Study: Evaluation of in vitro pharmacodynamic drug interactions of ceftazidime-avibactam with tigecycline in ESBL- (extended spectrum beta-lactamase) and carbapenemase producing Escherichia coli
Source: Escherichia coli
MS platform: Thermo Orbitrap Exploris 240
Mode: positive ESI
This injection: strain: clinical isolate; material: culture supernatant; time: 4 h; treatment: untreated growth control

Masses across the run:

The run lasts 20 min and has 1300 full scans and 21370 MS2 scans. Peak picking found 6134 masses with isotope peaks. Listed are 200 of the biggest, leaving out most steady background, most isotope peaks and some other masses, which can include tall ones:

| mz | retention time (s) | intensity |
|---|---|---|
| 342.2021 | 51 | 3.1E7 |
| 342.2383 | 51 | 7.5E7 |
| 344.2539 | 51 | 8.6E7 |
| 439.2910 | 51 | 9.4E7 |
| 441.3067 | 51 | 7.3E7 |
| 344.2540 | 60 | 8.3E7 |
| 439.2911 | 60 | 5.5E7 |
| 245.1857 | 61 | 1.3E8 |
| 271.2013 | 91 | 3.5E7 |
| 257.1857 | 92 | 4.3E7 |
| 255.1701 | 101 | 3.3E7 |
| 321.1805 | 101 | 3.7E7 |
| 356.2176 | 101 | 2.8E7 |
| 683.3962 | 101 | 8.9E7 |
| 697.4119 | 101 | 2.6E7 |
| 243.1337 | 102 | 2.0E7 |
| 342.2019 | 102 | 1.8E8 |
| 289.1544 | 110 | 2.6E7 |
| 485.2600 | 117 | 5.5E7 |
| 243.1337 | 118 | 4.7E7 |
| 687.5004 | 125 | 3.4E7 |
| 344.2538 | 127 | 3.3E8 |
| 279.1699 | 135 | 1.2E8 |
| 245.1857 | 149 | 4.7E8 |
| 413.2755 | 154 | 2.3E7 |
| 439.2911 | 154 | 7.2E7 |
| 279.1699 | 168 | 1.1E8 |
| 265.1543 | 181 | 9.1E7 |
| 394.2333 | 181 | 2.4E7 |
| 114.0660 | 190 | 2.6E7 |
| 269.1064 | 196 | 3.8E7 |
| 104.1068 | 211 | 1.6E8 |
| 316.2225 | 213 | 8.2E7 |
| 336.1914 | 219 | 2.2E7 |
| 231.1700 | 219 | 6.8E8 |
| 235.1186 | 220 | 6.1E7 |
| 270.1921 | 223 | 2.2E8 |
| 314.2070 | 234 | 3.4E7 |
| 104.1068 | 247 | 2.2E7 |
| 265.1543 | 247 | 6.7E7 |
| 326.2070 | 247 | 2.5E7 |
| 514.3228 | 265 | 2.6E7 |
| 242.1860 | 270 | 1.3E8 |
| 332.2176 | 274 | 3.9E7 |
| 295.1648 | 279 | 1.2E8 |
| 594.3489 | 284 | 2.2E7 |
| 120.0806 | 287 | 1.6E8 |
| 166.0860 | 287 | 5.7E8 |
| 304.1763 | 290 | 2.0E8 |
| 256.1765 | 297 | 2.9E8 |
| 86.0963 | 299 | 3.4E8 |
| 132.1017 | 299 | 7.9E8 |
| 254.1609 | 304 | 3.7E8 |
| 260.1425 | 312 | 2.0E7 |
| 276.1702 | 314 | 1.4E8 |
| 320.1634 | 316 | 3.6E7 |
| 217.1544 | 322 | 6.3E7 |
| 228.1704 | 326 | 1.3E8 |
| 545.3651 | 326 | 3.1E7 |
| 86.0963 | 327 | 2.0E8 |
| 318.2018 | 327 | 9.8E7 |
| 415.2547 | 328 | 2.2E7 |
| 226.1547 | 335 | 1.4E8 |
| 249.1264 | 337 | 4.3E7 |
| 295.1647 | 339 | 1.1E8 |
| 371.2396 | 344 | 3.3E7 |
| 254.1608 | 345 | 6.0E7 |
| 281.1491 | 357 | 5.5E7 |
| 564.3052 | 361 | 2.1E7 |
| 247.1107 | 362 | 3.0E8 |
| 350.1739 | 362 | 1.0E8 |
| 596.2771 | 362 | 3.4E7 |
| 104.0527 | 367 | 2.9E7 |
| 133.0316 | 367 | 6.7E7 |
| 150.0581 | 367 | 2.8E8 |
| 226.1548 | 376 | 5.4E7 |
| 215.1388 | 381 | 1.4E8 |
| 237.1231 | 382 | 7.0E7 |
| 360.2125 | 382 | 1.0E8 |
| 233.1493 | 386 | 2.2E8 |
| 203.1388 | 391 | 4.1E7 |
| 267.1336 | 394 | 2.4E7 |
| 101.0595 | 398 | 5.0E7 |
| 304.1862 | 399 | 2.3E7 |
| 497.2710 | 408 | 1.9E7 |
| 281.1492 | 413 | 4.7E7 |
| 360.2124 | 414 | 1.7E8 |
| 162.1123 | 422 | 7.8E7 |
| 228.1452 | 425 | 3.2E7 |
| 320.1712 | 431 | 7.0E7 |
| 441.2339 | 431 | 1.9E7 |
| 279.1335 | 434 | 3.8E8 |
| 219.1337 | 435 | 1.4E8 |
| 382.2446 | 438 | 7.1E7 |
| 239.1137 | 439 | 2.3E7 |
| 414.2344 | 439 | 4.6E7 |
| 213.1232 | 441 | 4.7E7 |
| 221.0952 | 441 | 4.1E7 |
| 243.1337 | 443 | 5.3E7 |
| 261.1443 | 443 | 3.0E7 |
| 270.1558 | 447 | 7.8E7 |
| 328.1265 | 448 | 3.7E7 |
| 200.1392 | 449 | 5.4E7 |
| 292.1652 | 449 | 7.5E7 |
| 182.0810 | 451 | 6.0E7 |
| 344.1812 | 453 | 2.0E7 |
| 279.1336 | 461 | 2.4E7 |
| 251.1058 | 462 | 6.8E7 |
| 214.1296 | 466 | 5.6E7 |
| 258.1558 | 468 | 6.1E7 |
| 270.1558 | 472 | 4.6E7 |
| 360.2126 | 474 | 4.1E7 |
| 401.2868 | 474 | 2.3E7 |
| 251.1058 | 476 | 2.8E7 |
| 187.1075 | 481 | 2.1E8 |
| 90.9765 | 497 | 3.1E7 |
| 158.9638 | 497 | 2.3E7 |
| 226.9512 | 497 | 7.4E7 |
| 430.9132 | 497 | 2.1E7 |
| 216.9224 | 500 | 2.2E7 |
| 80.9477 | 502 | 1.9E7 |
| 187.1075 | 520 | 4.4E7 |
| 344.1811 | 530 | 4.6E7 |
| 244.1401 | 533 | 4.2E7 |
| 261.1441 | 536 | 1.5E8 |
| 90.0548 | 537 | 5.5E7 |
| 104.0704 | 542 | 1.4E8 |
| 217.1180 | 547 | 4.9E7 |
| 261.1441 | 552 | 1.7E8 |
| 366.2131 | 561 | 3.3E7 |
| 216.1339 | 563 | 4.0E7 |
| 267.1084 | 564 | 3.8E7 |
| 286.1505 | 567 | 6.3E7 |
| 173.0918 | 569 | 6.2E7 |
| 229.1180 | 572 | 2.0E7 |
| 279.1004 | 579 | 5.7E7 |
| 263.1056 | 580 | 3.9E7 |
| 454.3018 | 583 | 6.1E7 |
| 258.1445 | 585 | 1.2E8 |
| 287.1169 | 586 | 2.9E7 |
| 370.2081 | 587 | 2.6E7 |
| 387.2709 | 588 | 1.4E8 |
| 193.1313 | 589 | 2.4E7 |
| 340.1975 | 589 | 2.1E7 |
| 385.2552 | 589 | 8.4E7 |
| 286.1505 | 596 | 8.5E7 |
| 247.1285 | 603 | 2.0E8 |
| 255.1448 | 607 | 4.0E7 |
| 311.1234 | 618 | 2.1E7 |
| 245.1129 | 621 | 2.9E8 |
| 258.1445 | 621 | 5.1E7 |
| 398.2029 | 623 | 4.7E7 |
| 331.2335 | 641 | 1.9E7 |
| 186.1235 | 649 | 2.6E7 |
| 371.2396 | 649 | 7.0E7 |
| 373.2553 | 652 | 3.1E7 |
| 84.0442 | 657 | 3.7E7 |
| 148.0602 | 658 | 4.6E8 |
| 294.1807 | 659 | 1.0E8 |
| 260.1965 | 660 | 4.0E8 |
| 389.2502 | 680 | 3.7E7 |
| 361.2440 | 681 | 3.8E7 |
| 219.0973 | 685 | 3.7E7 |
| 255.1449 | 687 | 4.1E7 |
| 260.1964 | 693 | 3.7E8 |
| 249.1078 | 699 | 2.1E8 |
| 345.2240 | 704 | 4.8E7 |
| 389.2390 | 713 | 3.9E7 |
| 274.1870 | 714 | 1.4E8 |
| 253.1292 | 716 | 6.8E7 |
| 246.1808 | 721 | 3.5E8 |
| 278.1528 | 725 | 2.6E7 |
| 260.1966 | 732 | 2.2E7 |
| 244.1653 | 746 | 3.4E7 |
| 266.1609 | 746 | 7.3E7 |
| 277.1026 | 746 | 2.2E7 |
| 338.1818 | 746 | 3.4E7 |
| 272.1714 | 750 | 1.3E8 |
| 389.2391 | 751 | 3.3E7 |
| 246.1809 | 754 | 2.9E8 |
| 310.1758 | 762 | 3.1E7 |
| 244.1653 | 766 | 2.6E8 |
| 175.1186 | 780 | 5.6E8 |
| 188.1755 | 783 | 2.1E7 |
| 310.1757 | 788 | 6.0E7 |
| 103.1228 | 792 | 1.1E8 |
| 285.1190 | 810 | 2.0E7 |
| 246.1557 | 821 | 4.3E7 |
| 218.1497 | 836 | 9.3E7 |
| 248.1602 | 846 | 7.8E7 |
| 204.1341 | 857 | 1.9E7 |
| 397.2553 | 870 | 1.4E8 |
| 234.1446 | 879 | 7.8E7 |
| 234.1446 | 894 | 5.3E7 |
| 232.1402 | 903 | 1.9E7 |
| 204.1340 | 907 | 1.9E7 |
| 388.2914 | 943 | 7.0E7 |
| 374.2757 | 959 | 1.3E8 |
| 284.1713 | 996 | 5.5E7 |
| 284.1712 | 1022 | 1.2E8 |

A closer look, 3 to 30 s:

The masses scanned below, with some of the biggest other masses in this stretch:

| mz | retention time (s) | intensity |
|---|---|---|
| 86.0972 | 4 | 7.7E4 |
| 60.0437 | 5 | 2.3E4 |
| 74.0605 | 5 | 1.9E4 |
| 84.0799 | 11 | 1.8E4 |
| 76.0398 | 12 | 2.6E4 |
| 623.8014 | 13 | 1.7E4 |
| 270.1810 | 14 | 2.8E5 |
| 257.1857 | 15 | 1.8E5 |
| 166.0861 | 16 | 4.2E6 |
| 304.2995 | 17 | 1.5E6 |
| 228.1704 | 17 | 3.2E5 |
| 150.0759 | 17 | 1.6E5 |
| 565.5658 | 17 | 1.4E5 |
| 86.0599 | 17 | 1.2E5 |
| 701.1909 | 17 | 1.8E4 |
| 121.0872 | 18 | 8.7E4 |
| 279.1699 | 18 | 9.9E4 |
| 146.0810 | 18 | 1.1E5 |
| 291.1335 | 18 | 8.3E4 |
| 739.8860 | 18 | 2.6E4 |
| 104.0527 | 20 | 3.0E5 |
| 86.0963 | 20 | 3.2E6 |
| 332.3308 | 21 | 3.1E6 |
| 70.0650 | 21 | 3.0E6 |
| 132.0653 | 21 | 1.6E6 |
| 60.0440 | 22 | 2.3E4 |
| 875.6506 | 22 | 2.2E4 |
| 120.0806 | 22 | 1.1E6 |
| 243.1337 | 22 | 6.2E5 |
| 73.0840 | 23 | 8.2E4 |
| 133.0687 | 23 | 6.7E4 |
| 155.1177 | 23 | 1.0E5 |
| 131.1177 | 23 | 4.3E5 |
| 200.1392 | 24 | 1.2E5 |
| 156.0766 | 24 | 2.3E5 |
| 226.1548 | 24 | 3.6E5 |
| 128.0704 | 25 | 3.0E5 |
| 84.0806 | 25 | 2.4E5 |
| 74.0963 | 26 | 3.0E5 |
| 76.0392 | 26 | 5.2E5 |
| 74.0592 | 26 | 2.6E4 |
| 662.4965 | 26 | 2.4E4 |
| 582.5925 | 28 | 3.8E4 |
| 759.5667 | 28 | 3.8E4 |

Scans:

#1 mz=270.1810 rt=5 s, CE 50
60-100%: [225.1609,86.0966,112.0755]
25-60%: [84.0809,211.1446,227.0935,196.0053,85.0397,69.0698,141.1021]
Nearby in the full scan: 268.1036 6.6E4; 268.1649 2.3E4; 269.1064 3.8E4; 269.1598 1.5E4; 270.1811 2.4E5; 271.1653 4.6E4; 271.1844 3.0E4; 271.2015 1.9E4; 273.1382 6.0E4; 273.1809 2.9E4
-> The ion is C13H24N3O3+. (p = 0.94). Class: Carboxylic acids and derivatives.
Annotated peaks:
  211.1446: C11H19N2O2+ (C2H5NO lost)
  141.1021: C7H13N2O+ (C6H11NO2 lost)
  112.0755: C6H10NO+ (C7H14N2O2 lost)
  86.0966: C5H12N+ (C8H12N2O3 lost)
  85.0397: C3H5N2O+ (C10H19NO2 lost)
  84.0809: C5H10N+ (C8H14N2O3 lost)
  69.0698: C5H9+

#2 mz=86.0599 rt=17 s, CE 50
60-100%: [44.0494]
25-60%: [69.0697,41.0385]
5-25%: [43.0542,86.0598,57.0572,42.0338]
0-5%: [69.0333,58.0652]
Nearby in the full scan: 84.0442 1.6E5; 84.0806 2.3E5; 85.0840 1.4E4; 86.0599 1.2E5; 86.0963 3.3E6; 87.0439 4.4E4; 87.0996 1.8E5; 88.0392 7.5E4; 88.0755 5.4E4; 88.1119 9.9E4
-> Likely formula C4H7NO ([M+H]+, ion C4H8NO+). (p = 0.90) The spectrum may be mixed.
Chance of each structure for C4H7NO [M+H]+:
  pyrrolidin-3-one, O=C1CCNC1 10%
  2-methylazetidin-3-one, CC1NCC1=O 3%
  not listed 87%
Annotated peaks:
  86.0598: C4H8NO+ precursor
  69.0333: C4H5O+ (NH3 lost)
  44.0494: C2H6N+ (C2H2O lost)
  43.0542: C3H7+ (HNCO lost)
  42.0338: C2H4N+ (C2H4O lost)
  41.0385: C3H5+ (CH3NO lost)

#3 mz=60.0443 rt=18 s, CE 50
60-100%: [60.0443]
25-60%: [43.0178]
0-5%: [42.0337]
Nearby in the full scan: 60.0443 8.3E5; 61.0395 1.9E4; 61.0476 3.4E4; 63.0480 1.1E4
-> The ion is C2H6NO+. (p = 1.00). Class: Carboximidic acids and derivatives.
Annotated peaks:
  60.0443: C2H6NO+ precursor
  43.0178: C2H3O+ (NH3 lost)
  42.0337: C2H4N+ (H2O lost)

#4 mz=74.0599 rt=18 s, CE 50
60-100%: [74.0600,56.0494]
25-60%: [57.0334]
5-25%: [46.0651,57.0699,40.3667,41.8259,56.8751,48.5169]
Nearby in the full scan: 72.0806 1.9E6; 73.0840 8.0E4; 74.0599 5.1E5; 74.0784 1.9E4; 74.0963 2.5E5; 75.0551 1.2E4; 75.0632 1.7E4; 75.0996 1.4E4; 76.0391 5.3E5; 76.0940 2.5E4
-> Likely formula C3H7NO ([M+H]+, ion C3H8NO+). (p = 0.89).
Chance of each structure for C3H7NO [M+H]+:
  Aminoacetone, CC(=O)CN 39%
  Propanamide, CCC(N)=O 9%
  2-aminoprop-2-en-1-ol, C=C(N)CO 3%
  not listed 49%
Annotated peaks:
  74.0600: C3H8NO+ precursor
  57.0334: C3H5O+ (NH3 lost)
  56.0494: C3H6N+ (H2O lost)
  46.0651: C2H8N+ (CO lost)

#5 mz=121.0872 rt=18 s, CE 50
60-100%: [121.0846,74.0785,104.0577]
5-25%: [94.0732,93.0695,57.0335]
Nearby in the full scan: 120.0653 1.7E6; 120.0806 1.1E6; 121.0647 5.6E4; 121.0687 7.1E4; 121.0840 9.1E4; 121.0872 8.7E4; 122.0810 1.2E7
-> By mass alone: 93.0695 C7H9+. Formula: undetermined. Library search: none. The spectrum may be mixed.

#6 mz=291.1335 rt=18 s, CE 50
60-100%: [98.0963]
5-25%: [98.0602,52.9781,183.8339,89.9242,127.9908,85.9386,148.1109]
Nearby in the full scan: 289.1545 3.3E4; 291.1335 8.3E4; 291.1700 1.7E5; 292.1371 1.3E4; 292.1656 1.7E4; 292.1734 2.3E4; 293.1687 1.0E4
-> Ion formula probably C15H19N2O4+. (p = 0.52) The spectrum may be mixed.
Annotated peaks:
  98.0963: C6H12N+ (C9H7NO4 lost)
  98.0602: C5H8NO+ (C10H11NO3 lost)

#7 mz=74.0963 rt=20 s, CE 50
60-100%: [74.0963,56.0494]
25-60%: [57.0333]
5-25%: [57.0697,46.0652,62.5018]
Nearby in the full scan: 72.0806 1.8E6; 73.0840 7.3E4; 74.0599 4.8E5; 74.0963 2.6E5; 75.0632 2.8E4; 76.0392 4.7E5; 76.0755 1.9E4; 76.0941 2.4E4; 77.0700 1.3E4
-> Likely formula C4H11N ([M+H]+, ion C4H12N+). The spectrum may be mixed.

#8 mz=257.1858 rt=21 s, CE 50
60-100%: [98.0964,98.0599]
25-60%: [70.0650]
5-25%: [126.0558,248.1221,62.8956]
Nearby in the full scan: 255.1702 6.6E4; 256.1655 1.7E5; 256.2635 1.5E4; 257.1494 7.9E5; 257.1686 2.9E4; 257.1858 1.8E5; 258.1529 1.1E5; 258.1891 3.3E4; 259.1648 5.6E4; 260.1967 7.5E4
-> Ion formula probably C13H25N2O3+. (p = 0.83) The spectrum may be mixed.
Annotated peaks:
  98.0964: C6H12N+ (C7H13NO3 lost)
  98.0599: C5H8NO+ (C8H17NO2 lost)
  70.0650: C4H8N+ (C9H17NO3 lost)

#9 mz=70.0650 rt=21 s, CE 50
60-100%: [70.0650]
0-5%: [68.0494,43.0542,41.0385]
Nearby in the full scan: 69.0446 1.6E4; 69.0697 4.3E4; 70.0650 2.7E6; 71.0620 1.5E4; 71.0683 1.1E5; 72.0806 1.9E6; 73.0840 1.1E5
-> The ion is C4H8N+. (p = 0.99).
Annotated peaks:
  70.0650: C4H8N+ precursor
  43.0542: C3H7+ (HCN lost)
  41.0385: C3H5+ (CH3N lost)

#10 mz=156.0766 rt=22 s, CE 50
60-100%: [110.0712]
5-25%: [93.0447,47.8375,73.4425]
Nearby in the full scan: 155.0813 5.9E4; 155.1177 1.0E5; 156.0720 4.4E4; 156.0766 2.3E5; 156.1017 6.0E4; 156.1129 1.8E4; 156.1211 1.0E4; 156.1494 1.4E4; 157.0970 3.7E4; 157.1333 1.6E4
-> [M+H]+ of C6H9N3O2; a weak lead is histidine, NC(Cc1c[nH]cn1)C(=O)O or something close to it. (p = 0.67).
Chance of each structure for C6H9N3O2 [M+H]+:
  histidine, NC(Cc1c[nH]cn1)C(=O)O 38%
  not listed 62%
Annotated peaks:
  110.0712: C5H8N3+ (CH2O2 lost)
  93.0447: C5H5N2+ (CH5NO2 lost)

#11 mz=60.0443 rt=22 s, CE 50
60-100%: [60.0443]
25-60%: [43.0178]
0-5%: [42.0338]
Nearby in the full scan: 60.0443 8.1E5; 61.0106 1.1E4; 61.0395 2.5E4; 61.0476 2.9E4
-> The ion is C2H6NO+. (p = 1.00).
Annotated peaks:
  60.0443: C2H6NO+ precursor
  43.0178: C2H3O+ (NH3 lost)
  42.0338: C2H4N+ (H2O lost)

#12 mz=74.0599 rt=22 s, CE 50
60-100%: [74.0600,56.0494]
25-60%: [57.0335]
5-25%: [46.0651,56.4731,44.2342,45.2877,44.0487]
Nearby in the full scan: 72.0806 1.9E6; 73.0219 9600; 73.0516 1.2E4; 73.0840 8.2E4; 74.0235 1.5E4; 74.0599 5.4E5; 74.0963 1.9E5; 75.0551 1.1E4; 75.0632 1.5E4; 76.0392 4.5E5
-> Likely formula C3H7NO ([M+H]+, ion C3H8NO+). (p = 0.89).
Chance of each structure for C3H7NO [M+H]+:
  Aminoacetone, CC(=O)CN 39%
  Propanamide, CCC(N)=O 9%
  2-aminoprop-2-en-1-ol, C=C(N)CO 3%
  not listed 49%
Annotated peaks:
  74.0600: C3H8NO+ precursor
  57.0335: C3H5O+ (NH3 lost)
  56.0494: C3H6N+ (H2O lost)
  46.0651: C2H8N+ (CO lost)
  44.0487: C2H6N+ (CH2O lost)

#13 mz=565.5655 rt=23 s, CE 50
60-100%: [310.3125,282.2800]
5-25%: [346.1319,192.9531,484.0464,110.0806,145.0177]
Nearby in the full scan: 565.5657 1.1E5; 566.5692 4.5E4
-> The ion is C36H73N2O2+. A better scan would help confirm this.

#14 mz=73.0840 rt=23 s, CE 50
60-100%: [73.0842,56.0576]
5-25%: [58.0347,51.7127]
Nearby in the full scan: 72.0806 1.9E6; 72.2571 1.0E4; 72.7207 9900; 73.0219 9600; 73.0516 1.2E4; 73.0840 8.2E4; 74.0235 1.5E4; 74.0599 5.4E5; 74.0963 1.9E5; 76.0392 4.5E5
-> The ion is C4H10N+. The selected precursor is its M+1 isotope peak.

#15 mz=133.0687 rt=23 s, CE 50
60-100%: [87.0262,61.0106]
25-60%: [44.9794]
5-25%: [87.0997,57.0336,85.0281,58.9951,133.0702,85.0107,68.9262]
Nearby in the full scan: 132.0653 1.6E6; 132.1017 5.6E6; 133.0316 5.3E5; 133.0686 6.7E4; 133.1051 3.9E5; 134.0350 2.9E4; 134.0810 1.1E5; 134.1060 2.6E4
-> The ion is C5H10NO3+. The selected precursor is its M+1 isotope peak. The spectrum may be mixed.

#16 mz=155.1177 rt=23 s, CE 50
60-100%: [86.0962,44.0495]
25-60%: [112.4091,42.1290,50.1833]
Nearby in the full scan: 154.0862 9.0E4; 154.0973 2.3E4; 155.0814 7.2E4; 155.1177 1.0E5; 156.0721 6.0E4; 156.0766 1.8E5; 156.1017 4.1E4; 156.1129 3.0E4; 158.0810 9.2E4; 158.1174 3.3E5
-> Likely formula C8H14N2O ([M+H]+, ion C8H15N2O+). (p = 0.90).
Annotated peaks:
  86.0962: C5H12N+ (C3H3NO lost)
  44.0495: C2H6N+ (C6H9NO lost)

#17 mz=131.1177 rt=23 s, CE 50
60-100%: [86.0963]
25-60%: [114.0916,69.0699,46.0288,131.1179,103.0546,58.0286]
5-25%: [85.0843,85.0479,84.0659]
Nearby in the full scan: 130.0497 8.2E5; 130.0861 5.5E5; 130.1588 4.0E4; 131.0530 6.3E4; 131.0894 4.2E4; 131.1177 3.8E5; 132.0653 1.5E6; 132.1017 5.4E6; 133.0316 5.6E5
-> Likely formula C6H14N2O ([M+H]+, ion C6H15N2O+). (p = 0.97).
Chance of each structure for C6H14N2O [M+H]+:
  N-(5-aminopentyl)formamide, NCCCCCNC=O 45%
  not listed 55%
Annotated peaks:
  131.1179: C6H15N2O+ precursor
  114.0916: C6H12NO+ (NH3 lost)
  86.0963: C5H12N+ (CH3NO lost)
  69.0699: C5H9+ (CH6N2O lost)
  58.0286: C2H4NO+ (C4H11N lost)
  46.0288: CH4NO+ (C5H11N lost)

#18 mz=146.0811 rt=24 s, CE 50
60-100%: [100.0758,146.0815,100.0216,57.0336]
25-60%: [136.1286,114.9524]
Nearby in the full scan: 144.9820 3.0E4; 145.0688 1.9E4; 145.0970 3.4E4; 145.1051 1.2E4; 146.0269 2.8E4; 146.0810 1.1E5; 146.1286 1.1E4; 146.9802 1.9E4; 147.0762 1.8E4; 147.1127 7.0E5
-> Likely formula C6H11NO3 ([M+H]+, ion C6H12NO3+).

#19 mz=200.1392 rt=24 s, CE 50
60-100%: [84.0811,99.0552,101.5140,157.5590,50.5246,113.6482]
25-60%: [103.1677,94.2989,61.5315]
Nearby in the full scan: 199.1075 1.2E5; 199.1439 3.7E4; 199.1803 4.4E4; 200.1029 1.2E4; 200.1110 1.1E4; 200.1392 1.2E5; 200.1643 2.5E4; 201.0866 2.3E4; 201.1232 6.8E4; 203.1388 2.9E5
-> The ion is C9H18N3O2+. Much of the strong signal is not assigned to this ion.

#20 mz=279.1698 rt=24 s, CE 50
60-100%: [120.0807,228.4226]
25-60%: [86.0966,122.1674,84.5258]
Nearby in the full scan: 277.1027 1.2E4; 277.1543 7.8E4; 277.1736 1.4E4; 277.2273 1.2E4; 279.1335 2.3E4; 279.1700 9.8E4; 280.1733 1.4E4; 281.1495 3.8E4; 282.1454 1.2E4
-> [M+H]+ of C15H22N2O3; a weak lead is H-Phe-Leu-OH, CC(C)CC(NC(=O)C(N)Cc1ccccc1)C(=O)O or something close to it. Much of the strong signal is not assigned to this ion.

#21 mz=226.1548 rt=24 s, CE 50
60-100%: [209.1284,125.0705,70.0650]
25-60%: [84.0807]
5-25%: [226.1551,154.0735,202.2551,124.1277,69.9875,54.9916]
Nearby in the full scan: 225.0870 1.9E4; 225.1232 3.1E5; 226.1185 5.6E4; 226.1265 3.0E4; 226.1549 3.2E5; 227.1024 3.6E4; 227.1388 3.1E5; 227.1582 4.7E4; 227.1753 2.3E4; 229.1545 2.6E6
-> The ion is C11H20N3O2+. (p = 0.99).
Annotated peaks:
  226.1551: C11H20N3O2+ precursor
  209.1284: C11H17N2O2+ (NH3 lost)
  154.0735: C7H10N2O2+•
  125.0705: C6H9N2O+ (C5H11NO lost)
  84.0807: C5H10N+ (C6H10N2O2 lost)
  70.0650: C4H8N+ (C7H12N2O2 lost)

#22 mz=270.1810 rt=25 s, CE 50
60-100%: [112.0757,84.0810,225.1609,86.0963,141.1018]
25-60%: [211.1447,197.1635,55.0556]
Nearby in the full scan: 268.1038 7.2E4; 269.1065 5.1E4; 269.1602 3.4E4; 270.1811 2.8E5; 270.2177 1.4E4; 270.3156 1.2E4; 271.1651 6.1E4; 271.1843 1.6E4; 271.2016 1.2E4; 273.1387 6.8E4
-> The ion is C13H24N3O3+. (p = 0.94).
Annotated peaks:
  211.1447: C11H19N2O2+ (C2H5NO lost)
  141.1018: C7H13N2O+ (C6H11NO2 lost)
  112.0757: C6H10NO+ (C7H14N2O2 lost)
  86.0963: C5H12N+ (C8H12N2O3 lost)
  84.0810: C5H10N+ (C8H14N2O3 lost)

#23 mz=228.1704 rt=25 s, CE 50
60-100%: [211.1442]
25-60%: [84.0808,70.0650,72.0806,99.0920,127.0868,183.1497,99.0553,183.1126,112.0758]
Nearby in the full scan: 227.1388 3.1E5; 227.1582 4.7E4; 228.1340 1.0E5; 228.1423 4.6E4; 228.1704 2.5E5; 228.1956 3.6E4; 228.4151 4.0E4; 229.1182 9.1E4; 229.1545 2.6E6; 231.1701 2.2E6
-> The ion is C11H22N3O2+. (p = 0.97).
Annotated peaks:
  211.1442: C11H19N2O2+ (NH3 lost)
  183.1497: C10H19N2O+ (CH3NO lost)
  183.1126: C9H15N2O2+ (C2H7N lost)
  127.0868: C6H11N2O+ (C5H11NO lost)
  112.0758: C6H10NO+ (C5H12N2O lost)
  99.0920: C5H11N2+ (C6H11NO2 lost)
  99.0553: C4H7N2O+ (C7H15NO lost)
  84.0808: C5H10N+ (C6H12N2O2 lost)
  72.0806: C4H10N+ (C7H12N2O2 lost)
  70.0650: C4H8N+ (C7H14N2O2 lost)

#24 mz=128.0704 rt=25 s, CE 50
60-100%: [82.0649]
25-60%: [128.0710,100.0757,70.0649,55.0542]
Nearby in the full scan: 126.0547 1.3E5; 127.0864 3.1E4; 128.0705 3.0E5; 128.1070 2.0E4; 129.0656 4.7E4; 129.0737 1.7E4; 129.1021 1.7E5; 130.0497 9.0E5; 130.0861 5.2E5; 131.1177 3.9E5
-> Likely formula C6H9NO2 ([M+H]+, ion C6H10NO2+). (p = 0.79).
Annotated peaks:
  128.0710: C6H10NO2+ precursor
  100.0757: C5H10NO+ (CO lost)
  82.0649: C5H8N+ (CH2O2 lost)
  70.0649: C4H8N+ (C2H2O2 lost)
  55.0542: C4H7+ (C2H3NO2 lost)

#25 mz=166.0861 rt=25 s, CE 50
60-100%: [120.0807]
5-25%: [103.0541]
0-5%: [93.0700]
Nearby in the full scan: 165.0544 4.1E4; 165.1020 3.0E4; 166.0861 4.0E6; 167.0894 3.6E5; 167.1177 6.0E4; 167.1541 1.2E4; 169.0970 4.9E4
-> Phenylalanine, C9H11NO2, [M+H]+, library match (level 2). SMILES NC(Cc1ccccc1)C(=O)O.
Annotated peaks:
  120.0807: C8H10N+ (CH2O2 lost)
  103.0541: C8H7+ (CH5NO2 lost)
  93.0700: C7H9+ (C2H3NO2 lost)

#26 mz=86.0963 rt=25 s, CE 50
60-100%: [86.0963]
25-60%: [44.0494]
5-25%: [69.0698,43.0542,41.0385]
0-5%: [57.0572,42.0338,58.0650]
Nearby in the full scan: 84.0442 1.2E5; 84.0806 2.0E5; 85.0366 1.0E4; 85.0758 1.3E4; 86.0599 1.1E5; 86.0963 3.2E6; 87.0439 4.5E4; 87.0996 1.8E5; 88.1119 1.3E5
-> The ion is C5H12N+. May be an in-source fragment. (p = 1.00).
Annotated peaks:
  86.0963: C5H12N+ precursor
  69.0698: C5H9+ (NH3 lost)
  58.0650: C3H8N+ (C2H4 lost)
  44.0494: C2H6N+ (C3H6 lost)
  43.0542: C3H7+ (C2H5N lost)
  42.0338: C2H4N+ (C3H8 lost)
  41.0385: C3H5+ (C2H7N lost)

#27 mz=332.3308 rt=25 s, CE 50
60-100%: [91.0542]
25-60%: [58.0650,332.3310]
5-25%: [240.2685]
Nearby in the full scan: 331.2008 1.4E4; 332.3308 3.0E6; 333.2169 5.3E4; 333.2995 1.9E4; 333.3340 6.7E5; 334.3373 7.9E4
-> Benzyl-dimethyl-tetradecylammonium, CCCCCCCCCCCCCC[N+](C)(C)Cc1ccccc1 or a close isomer (C23H42N, [M]+). (p = 0.97).
Annotated peaks:
  332.3310: C23H42N+ precursor
  240.2685: C16H34N+ (C7H8 lost)
  91.0542: C7H7+
  58.0650: C3H8N+

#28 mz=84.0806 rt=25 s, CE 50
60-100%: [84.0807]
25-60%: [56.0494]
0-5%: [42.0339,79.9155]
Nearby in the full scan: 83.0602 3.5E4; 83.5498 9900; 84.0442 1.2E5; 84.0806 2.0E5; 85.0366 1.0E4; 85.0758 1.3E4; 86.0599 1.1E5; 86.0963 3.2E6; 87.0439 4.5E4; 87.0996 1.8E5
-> Likely formula C5H9N ([M+H]+, ion C5H10N+). (p = 0.86).
Chance of each structure for C5H9N [M+H]+:
  2-Methylbutyronitrile, CCC(C)C#N 14%
  not listed 86%
Annotated peaks:
  84.0807: C5H10N+ precursor
  56.0494: C3H6N+ (C2H4 lost)
  42.0339: C2H4N+ (C3H6 lost)

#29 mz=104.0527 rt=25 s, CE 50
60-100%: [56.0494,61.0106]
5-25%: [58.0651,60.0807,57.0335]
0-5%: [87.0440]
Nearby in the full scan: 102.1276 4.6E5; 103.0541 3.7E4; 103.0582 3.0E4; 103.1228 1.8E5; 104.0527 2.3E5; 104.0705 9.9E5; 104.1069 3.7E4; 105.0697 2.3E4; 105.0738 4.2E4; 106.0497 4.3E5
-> The ion is C4H10NS+. May be an in-source fragment. (p = 1.00).
Annotated peaks:
  61.0106: C2H5S+ (C2H5N lost)
  60.0807: C3H10N+ (CS lost)
  58.0651: C3H8N+ (CH2S lost)
  56.0494: C3H6N+ (CH4S lost)

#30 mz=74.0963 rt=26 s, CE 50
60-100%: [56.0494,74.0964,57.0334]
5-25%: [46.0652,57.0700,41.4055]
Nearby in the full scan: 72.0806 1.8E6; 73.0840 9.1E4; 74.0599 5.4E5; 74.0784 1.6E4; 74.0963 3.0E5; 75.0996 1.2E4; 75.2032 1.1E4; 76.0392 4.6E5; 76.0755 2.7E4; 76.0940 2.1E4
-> Likely formula C4H11N ([M+H]+, ion C4H12N+). The spectrum may be mixed.

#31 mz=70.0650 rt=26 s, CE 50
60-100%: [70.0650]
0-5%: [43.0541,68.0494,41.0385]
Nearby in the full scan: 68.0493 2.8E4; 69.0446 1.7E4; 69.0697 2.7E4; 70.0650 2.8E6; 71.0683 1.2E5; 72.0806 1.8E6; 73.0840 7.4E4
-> The ion is C4H8N+. (p = 0.99).
Annotated peaks:
  70.0650: C4H8N+ precursor
  43.0541: C3H7+ (HCN lost)
  41.0385: C3H5+ (CH3N lost)

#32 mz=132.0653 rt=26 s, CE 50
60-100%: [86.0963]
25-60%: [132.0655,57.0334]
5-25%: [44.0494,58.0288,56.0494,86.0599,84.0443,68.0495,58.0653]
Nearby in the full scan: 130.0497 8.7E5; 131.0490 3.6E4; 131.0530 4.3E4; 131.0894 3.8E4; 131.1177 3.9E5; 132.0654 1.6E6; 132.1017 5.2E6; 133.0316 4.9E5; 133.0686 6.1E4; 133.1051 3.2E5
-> The ion is C5H10NO3+. The spectrum may be mixed.

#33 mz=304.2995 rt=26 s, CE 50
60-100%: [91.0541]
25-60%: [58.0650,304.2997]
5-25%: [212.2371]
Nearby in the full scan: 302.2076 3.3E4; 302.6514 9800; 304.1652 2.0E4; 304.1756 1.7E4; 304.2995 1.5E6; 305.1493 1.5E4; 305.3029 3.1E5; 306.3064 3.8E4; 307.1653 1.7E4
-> The ion is C21H38N+. (p = 1.00).
Annotated peaks:
  304.2997: C21H38N+ precursor
  212.2371: C14H30N+ (C7H8 lost)
  91.0541: C7H7+
  58.0650: C3H8N+

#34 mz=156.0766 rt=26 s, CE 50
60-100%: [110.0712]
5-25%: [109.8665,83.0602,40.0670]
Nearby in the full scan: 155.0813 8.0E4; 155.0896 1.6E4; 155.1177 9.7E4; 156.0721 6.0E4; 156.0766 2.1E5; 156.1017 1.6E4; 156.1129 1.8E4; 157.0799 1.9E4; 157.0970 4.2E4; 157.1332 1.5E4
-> Likely formula C6H9N3O2 ([M+H]+, ion C6H10N3O2+). (p = 0.83). Class: Carboxylic acids and derivatives.
Chance of each structure for C6H9N3O2 [M+H]+:
  histidine, NC(Cc1c[nH]cn1)C(=O)O 37%
  not listed 63%
Annotated peaks:
  110.0712: C5H8N3+ (CH2O2 lost)
  83.0602: C4H7N2+ (C2H3NO2 lost)

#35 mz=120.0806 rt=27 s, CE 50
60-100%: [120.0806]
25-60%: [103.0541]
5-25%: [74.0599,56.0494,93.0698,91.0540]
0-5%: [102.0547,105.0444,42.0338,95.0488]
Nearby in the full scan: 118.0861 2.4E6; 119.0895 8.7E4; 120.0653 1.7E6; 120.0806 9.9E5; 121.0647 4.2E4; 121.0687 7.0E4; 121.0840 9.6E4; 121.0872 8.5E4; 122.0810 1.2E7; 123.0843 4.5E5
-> The ion is C8H10N+. May be an in-source fragment. (p = 1.00).
Annotated peaks:
  120.0806: C8H10N+ precursor
  103.0541: C8H7+ (NH3 lost)
  93.0698: C7H9+ (HCN lost)
  91.0540: C7H7+ (CH3N lost)
  56.0494: C3H6N+ (C5H4 lost)
  42.0338: C2H4N+ (C6H6 lost)

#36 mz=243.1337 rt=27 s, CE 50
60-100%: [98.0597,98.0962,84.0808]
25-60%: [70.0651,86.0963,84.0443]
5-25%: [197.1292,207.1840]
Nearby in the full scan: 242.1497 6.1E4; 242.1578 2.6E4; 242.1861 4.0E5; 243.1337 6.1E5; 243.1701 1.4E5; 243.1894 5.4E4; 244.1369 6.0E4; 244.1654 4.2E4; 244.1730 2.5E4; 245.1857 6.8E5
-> The ion is C11H19N2O4+. (p = 0.99).
Annotated peaks:
  197.1292: C10H17N2O2+ (CH2O2 lost)
  98.0962: C6H12N+ (C5H7NO4 lost)
  98.0597: C5H8NO+ (C6H11NO3 lost)
  86.0963: C5H12N+ (C6H7NO4 lost)
  84.0808: C5H10N+ (C6H9NO4 lost)
  84.0443: C4H6NO+ (C7H13NO3 lost)
  70.0651: C4H8N+ (C7H11NO4 lost)

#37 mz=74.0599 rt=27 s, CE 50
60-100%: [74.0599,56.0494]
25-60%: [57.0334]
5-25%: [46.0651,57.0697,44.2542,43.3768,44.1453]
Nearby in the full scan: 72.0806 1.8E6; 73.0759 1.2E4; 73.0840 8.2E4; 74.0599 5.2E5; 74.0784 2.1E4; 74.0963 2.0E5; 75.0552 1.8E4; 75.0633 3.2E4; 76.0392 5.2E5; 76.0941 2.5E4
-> Likely formula C3H7NO ([M+H]+, ion C3H8NO+). (p = 0.89).
Chance of each structure for C3H7NO [M+H]+:
  Aminoacetone, CC(=O)CN 39%
  Propanamide, CCC(N)=O 9%
  2-aminoprop-2-en-1-ol, C=C(N)CO 3%
  not listed 49%
Annotated peaks:
  74.0599: C3H8NO+ precursor
  57.0334: C3H5O+ (NH3 lost)
  56.0494: C3H6N+ (H2O lost)
  46.0651: C2H8N+ (CO lost)

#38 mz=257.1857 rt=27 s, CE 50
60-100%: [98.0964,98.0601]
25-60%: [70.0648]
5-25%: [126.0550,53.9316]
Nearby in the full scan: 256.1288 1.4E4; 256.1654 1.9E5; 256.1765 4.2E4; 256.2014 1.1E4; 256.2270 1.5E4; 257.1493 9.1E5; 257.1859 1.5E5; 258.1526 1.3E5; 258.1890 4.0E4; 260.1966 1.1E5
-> Ion formula probably C13H25N2O3+. (p = 0.83) The spectrum may be mixed.
Annotated peaks:
  126.0550: C6H8NO2+ (C7H17NO lost)
  98.0964: C6H12N+ (C7H13NO3 lost)
  98.0601: C5H8NO+ (C8H17NO2 lost)
  70.0648: C4H8N+ (C9H17NO3 lost)

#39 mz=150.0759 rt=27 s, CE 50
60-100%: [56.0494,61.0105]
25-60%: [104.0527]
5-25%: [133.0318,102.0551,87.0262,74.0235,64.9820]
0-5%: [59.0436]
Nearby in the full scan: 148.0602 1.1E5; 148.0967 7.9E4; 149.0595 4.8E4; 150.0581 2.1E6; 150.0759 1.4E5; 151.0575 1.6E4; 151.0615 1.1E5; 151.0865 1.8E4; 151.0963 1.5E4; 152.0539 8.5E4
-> Likely formula C5H11NO4 ([M+H]+, ion C5H12NO4+). Much of the strong signal is not assigned to this ion. The spectrum may be mixed.

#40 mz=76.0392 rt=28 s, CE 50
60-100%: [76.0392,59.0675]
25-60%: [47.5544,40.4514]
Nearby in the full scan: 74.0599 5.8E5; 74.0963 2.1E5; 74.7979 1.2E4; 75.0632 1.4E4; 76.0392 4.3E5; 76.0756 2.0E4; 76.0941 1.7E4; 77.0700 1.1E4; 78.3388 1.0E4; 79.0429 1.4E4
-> Ion formula probably C2H6NO2+. A better scan would help confirm this. Much of the strong signal is not assigned to this ion.

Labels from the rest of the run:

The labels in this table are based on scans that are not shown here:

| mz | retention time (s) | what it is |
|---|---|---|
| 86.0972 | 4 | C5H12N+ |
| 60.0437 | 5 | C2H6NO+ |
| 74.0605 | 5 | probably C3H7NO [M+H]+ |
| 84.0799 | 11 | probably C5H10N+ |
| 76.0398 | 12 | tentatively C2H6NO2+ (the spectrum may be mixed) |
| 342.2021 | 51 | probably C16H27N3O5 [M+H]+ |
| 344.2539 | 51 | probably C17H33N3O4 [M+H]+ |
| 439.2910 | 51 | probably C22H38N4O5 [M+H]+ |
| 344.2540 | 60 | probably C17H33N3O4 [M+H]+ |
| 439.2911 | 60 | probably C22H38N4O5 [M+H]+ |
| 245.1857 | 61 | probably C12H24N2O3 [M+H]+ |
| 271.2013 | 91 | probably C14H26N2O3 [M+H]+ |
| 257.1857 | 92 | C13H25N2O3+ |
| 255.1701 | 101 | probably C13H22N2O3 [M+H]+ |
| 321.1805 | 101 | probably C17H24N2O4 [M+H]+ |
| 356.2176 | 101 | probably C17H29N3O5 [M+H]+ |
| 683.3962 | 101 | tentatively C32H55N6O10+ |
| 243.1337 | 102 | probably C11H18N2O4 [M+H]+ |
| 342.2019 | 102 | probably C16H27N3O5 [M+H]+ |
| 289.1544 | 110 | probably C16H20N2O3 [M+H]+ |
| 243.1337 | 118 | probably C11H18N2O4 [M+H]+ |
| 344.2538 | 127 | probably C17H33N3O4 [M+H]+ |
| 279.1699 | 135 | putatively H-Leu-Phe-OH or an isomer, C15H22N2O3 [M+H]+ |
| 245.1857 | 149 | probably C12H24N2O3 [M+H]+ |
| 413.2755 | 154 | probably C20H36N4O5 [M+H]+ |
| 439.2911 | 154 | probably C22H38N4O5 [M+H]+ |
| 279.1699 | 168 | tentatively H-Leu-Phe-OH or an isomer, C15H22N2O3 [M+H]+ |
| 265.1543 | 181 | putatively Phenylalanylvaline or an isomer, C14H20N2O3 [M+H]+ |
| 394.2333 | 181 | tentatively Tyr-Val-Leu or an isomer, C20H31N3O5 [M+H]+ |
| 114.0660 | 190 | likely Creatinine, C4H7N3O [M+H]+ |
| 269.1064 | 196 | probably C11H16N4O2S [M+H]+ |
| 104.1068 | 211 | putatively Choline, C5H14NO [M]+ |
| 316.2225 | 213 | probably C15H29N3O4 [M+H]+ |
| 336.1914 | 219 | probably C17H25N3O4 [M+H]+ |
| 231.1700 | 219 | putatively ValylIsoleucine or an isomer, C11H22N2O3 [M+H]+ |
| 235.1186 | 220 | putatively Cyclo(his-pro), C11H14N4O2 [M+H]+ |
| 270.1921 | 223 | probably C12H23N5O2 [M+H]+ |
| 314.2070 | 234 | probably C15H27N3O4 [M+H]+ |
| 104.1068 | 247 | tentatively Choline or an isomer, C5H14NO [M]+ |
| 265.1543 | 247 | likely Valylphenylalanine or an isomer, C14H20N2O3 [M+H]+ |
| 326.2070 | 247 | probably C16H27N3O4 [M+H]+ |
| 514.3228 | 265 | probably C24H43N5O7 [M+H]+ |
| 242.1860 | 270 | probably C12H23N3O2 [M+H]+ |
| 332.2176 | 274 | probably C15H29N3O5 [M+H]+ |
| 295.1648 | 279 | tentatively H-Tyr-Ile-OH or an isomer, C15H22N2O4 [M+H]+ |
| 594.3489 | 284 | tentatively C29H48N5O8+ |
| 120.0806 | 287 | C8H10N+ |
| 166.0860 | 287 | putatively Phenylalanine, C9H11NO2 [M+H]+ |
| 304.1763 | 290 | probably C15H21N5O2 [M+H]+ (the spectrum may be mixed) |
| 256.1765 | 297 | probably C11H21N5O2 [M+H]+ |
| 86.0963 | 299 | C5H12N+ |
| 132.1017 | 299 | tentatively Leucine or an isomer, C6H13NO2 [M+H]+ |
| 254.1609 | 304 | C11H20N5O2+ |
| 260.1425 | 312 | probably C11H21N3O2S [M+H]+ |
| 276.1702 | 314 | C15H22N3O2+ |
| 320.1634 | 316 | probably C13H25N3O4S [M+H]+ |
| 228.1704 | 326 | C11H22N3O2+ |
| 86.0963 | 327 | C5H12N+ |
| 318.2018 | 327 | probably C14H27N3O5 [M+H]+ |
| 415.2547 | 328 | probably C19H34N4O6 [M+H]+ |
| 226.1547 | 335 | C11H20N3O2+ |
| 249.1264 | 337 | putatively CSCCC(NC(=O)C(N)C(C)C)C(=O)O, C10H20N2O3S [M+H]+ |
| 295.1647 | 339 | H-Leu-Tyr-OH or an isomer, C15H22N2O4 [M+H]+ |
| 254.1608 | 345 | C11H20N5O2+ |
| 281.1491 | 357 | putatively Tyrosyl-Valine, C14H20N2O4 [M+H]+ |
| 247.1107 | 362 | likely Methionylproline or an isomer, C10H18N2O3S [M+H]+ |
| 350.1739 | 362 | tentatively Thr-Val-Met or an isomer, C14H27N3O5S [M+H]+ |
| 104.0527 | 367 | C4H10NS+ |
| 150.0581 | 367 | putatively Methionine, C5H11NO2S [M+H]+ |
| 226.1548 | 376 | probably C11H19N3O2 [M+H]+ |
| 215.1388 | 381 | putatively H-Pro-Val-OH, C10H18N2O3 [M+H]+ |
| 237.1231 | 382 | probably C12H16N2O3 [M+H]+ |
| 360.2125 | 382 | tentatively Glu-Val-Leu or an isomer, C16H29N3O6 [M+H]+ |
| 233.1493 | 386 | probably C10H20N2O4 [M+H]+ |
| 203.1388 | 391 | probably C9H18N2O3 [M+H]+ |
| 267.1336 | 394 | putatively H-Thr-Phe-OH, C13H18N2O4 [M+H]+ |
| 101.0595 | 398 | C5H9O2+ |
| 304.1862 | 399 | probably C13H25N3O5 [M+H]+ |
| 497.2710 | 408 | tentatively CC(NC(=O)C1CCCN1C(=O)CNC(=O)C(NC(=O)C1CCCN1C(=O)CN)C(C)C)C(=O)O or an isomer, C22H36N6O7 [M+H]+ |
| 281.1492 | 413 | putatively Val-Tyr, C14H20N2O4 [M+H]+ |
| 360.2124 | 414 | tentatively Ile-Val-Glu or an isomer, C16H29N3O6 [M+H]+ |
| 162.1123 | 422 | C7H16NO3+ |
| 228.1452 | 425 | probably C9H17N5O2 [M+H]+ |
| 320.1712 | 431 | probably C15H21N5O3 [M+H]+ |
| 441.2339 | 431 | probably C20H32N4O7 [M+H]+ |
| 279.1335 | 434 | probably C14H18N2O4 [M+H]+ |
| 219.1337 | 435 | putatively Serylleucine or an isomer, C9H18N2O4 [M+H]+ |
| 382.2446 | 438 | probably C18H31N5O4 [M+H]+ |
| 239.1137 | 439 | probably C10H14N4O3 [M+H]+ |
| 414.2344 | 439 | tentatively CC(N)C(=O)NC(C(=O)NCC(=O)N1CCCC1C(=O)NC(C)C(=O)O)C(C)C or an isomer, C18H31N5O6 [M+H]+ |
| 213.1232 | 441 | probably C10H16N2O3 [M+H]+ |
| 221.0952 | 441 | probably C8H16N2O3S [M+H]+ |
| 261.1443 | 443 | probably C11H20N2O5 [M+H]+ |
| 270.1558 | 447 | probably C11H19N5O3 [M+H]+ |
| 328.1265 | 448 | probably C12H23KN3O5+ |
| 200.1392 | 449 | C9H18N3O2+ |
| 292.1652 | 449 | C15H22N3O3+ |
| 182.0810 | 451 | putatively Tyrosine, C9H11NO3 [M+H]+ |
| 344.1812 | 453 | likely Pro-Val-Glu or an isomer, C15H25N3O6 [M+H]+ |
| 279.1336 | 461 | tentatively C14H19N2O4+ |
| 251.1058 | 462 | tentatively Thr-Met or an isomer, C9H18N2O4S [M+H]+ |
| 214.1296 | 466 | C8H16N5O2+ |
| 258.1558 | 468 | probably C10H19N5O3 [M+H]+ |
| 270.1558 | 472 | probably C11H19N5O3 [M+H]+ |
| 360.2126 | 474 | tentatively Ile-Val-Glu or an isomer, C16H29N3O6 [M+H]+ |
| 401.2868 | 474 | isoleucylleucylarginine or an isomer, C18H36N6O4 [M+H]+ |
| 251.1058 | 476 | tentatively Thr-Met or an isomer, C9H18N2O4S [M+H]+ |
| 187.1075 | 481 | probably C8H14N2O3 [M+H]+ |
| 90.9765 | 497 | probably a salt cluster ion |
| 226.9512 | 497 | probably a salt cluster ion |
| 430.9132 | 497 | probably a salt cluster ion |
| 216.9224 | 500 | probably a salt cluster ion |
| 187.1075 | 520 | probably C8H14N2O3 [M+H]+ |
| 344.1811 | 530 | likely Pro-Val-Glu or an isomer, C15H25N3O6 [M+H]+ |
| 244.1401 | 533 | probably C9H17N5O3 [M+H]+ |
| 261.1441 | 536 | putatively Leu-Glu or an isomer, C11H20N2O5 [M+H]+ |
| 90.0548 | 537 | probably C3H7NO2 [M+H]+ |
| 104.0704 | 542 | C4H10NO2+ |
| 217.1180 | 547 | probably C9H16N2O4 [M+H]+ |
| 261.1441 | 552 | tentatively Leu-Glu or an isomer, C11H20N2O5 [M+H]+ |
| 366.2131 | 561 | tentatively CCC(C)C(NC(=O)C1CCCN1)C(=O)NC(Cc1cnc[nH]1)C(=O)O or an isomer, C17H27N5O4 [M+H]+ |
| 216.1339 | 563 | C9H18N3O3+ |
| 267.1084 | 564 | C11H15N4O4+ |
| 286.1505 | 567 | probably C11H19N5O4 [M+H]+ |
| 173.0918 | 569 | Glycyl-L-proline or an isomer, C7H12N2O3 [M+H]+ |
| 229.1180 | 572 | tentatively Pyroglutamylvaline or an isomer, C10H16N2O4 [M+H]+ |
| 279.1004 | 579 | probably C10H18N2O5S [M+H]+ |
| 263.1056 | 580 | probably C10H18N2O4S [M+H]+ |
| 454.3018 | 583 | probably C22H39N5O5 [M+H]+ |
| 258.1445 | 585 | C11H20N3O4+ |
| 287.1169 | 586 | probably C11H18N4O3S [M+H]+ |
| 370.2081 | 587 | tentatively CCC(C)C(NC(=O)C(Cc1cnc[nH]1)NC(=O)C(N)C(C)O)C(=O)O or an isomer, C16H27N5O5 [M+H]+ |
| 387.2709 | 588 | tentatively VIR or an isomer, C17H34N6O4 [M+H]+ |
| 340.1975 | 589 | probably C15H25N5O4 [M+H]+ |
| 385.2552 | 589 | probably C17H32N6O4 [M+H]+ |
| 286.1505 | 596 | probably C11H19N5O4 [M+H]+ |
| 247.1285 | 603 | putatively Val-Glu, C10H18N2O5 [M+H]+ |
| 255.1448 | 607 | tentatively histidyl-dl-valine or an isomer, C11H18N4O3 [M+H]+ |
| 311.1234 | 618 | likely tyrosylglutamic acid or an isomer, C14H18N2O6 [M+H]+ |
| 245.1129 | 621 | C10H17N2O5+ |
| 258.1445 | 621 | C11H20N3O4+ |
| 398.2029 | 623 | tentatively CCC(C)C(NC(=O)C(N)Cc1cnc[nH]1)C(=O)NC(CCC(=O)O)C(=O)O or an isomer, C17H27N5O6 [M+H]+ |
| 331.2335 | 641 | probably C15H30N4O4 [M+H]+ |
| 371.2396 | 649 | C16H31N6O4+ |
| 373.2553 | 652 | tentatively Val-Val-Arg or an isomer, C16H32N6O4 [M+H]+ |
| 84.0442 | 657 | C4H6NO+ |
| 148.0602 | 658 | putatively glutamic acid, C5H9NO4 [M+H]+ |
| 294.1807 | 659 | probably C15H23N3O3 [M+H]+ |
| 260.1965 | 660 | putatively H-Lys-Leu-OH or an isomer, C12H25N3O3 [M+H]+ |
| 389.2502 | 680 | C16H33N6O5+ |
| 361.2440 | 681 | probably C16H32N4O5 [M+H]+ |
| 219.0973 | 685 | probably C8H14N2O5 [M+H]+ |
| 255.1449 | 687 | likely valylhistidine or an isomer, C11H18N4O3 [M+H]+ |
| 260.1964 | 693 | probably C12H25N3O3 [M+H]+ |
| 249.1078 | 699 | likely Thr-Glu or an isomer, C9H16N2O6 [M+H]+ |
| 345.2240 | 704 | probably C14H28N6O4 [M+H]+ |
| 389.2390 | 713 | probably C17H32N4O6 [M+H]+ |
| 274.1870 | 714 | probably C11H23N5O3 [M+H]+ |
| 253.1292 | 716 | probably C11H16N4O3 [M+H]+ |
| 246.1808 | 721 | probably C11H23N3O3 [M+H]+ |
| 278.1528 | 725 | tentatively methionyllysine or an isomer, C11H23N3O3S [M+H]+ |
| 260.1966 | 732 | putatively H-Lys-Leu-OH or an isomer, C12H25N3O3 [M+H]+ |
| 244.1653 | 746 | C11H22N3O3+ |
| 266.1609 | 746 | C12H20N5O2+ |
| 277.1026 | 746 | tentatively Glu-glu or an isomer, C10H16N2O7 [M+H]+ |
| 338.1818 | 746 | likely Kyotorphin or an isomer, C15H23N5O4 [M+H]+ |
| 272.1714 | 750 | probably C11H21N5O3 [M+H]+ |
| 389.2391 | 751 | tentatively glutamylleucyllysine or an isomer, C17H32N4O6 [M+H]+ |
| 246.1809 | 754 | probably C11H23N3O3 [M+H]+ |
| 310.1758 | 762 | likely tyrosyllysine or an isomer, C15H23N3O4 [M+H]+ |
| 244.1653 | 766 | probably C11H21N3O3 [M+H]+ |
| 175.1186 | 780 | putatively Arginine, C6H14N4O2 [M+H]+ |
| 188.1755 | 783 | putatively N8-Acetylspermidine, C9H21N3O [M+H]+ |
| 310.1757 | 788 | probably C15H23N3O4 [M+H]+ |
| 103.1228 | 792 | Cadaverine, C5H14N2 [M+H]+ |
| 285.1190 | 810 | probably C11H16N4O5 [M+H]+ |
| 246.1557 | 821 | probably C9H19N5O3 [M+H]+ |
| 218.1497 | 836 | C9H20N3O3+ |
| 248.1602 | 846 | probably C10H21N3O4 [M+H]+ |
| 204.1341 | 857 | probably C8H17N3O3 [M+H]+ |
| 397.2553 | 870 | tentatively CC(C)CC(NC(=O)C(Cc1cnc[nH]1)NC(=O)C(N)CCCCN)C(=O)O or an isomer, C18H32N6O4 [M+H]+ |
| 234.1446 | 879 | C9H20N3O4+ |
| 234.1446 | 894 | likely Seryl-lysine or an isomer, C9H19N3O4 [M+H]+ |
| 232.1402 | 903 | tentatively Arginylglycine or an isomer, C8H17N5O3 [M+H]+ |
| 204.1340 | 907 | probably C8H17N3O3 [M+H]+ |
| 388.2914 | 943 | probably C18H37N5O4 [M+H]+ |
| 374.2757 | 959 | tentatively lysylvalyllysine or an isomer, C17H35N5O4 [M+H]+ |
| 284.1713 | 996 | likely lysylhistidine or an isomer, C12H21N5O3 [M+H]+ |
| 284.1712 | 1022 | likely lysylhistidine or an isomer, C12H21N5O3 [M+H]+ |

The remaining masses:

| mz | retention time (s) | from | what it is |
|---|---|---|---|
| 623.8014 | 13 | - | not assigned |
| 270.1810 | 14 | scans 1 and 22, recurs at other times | C13H24N3O3+ (perhaps background, or a peak's tail) |
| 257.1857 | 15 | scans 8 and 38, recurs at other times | tentatively C13H25N2O3+ (the spectrum may be mixed) (perhaps background, or a peak's tail) |
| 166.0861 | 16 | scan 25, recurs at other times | putatively Phenylalanine, C9H11NO2 [M+H]+ (perhaps background, or a peak's tail) |
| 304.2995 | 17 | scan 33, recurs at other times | C21H38N+ (perhaps background, or a peak's tail) |
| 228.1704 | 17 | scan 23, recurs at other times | C11H22N3O2+ (perhaps background, or a peak's tail) |
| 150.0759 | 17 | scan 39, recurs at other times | probably C5H11NO4 [M+H]+ (the spectrum may be mixed) (perhaps background, or a peak's tail) |
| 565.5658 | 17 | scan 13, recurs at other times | probably C36H73N2O2+ (perhaps background, or a peak's tail) |
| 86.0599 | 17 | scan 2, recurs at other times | probably C4H7NO [M+H]+ (the spectrum may be mixed) (perhaps background, or a peak's tail) |
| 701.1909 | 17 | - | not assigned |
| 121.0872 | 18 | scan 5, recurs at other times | not assigned (perhaps background, or a peak's tail) |
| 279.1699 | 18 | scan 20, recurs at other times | tentatively H-Phe-Leu-OH or an isomer, C15H22N2O3 [M+H]+ (the spectrum may be mixed) (perhaps background, or a peak's tail) |
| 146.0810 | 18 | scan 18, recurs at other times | probably C6H11NO3 [M+H]+ (perhaps background, or a peak's tail) |
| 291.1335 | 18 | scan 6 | tentatively C15H19N2O4+ (the spectrum may be mixed) |
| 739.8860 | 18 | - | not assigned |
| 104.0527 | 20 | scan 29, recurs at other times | C4H10NS+ (perhaps background, or a peak's tail) |
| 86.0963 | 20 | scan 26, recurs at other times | C5H12N+ (perhaps background, or a peak's tail) |
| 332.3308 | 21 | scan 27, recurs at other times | Benzyl-dimethyl-tetradecylammonium or an isomer, C23H42N [M]+, usually a lab contaminant (perhaps background, or a peak's tail) |
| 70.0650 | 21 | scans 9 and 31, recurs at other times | C4H8N+ (perhaps background, or a peak's tail) |
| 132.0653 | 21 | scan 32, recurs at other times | probably C5H10NO3+ (the spectrum may be mixed) (perhaps background, or a peak's tail) |
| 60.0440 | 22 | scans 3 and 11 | C2H6NO+ |
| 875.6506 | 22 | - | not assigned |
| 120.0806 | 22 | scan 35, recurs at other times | C8H10N+ (perhaps background, or a peak's tail) |
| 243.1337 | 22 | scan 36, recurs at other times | C11H19N2O4+ (perhaps background, or a peak's tail) |
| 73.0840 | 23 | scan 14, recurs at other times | perhaps an isotope peak of C4H10N+ (perhaps background, or a peak's tail) |
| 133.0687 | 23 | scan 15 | perhaps an isotope peak of C5H10NO3+ |
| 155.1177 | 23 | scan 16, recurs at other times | probably C8H14N2O [M+H]+ (perhaps background, or a peak's tail) |
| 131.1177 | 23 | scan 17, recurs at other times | probably C6H14N2O [M+H]+ (perhaps background, or a peak's tail) |
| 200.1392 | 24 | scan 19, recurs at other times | probably C9H18N3O2+ (the spectrum may be mixed) (perhaps background, or a peak's tail) |
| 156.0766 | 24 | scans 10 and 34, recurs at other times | tentatively histidine or an isomer, C6H9N3O2 [M+H]+ (perhaps background, or a peak's tail) |
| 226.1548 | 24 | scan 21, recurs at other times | C11H20N3O2+ (perhaps background, or a peak's tail) |
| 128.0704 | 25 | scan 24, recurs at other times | probably C6H9NO2 [M+H]+ (perhaps background, or a peak's tail) |
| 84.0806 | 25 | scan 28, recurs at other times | probably C5H9N [M+H]+ (perhaps background, or a peak's tail) |
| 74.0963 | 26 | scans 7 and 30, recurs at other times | probably C4H11N [M+H]+ (the spectrum may be mixed) (perhaps background, or a peak's tail) |
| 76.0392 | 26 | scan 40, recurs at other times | tentatively C2H6NO2+ (the spectrum may be mixed) (perhaps background, or a peak's tail) |
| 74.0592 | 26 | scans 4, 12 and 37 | probably C3H7NO [M+H]+ |
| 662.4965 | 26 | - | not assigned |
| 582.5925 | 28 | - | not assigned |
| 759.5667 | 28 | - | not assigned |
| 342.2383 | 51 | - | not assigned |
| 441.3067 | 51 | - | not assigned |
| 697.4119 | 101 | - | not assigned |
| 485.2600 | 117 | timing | probably [2M+H]+ of the molecule that gives 243.1337 (C11H18N2O4) |
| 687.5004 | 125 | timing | probably [2M+H]+ of the molecule that gives 344.2538 (C17H33N3O4) |
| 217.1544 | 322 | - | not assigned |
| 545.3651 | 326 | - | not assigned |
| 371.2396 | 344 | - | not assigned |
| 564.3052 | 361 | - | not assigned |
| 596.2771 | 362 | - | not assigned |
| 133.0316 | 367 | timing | probably [M+H-NH3]+ of the molecule that gives 150.0581 (putatively Methionine) |
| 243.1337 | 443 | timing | probably [M+H-H2O]+ of the molecule that gives 261.1443 (C11H20N2O5) |
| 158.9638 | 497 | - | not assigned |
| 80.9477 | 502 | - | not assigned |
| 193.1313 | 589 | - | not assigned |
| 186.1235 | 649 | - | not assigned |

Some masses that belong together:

- At 118 s, 2 masses probably come from one molecule, C11H18N2O4: 243.1337 [M+H]+ and 485.2600 [2M+H]+.
- At 127 s, 2 masses probably come from one molecule, C17H33N3O4: 344.2538 [M+H]+ and 687.5004 [2M+H]+.
- At 367 s, 2 masses probably come from one molecule, putatively Methionine (C5H11NO2S): 150.0581 [M+H]+ and 133.0316 [M+H-NH3]+.
- At 443 s, 2 masses probably come from one molecule, C11H20N2O5: 261.1443 [M+H]+ and 243.1337 [M+H-H2O]+.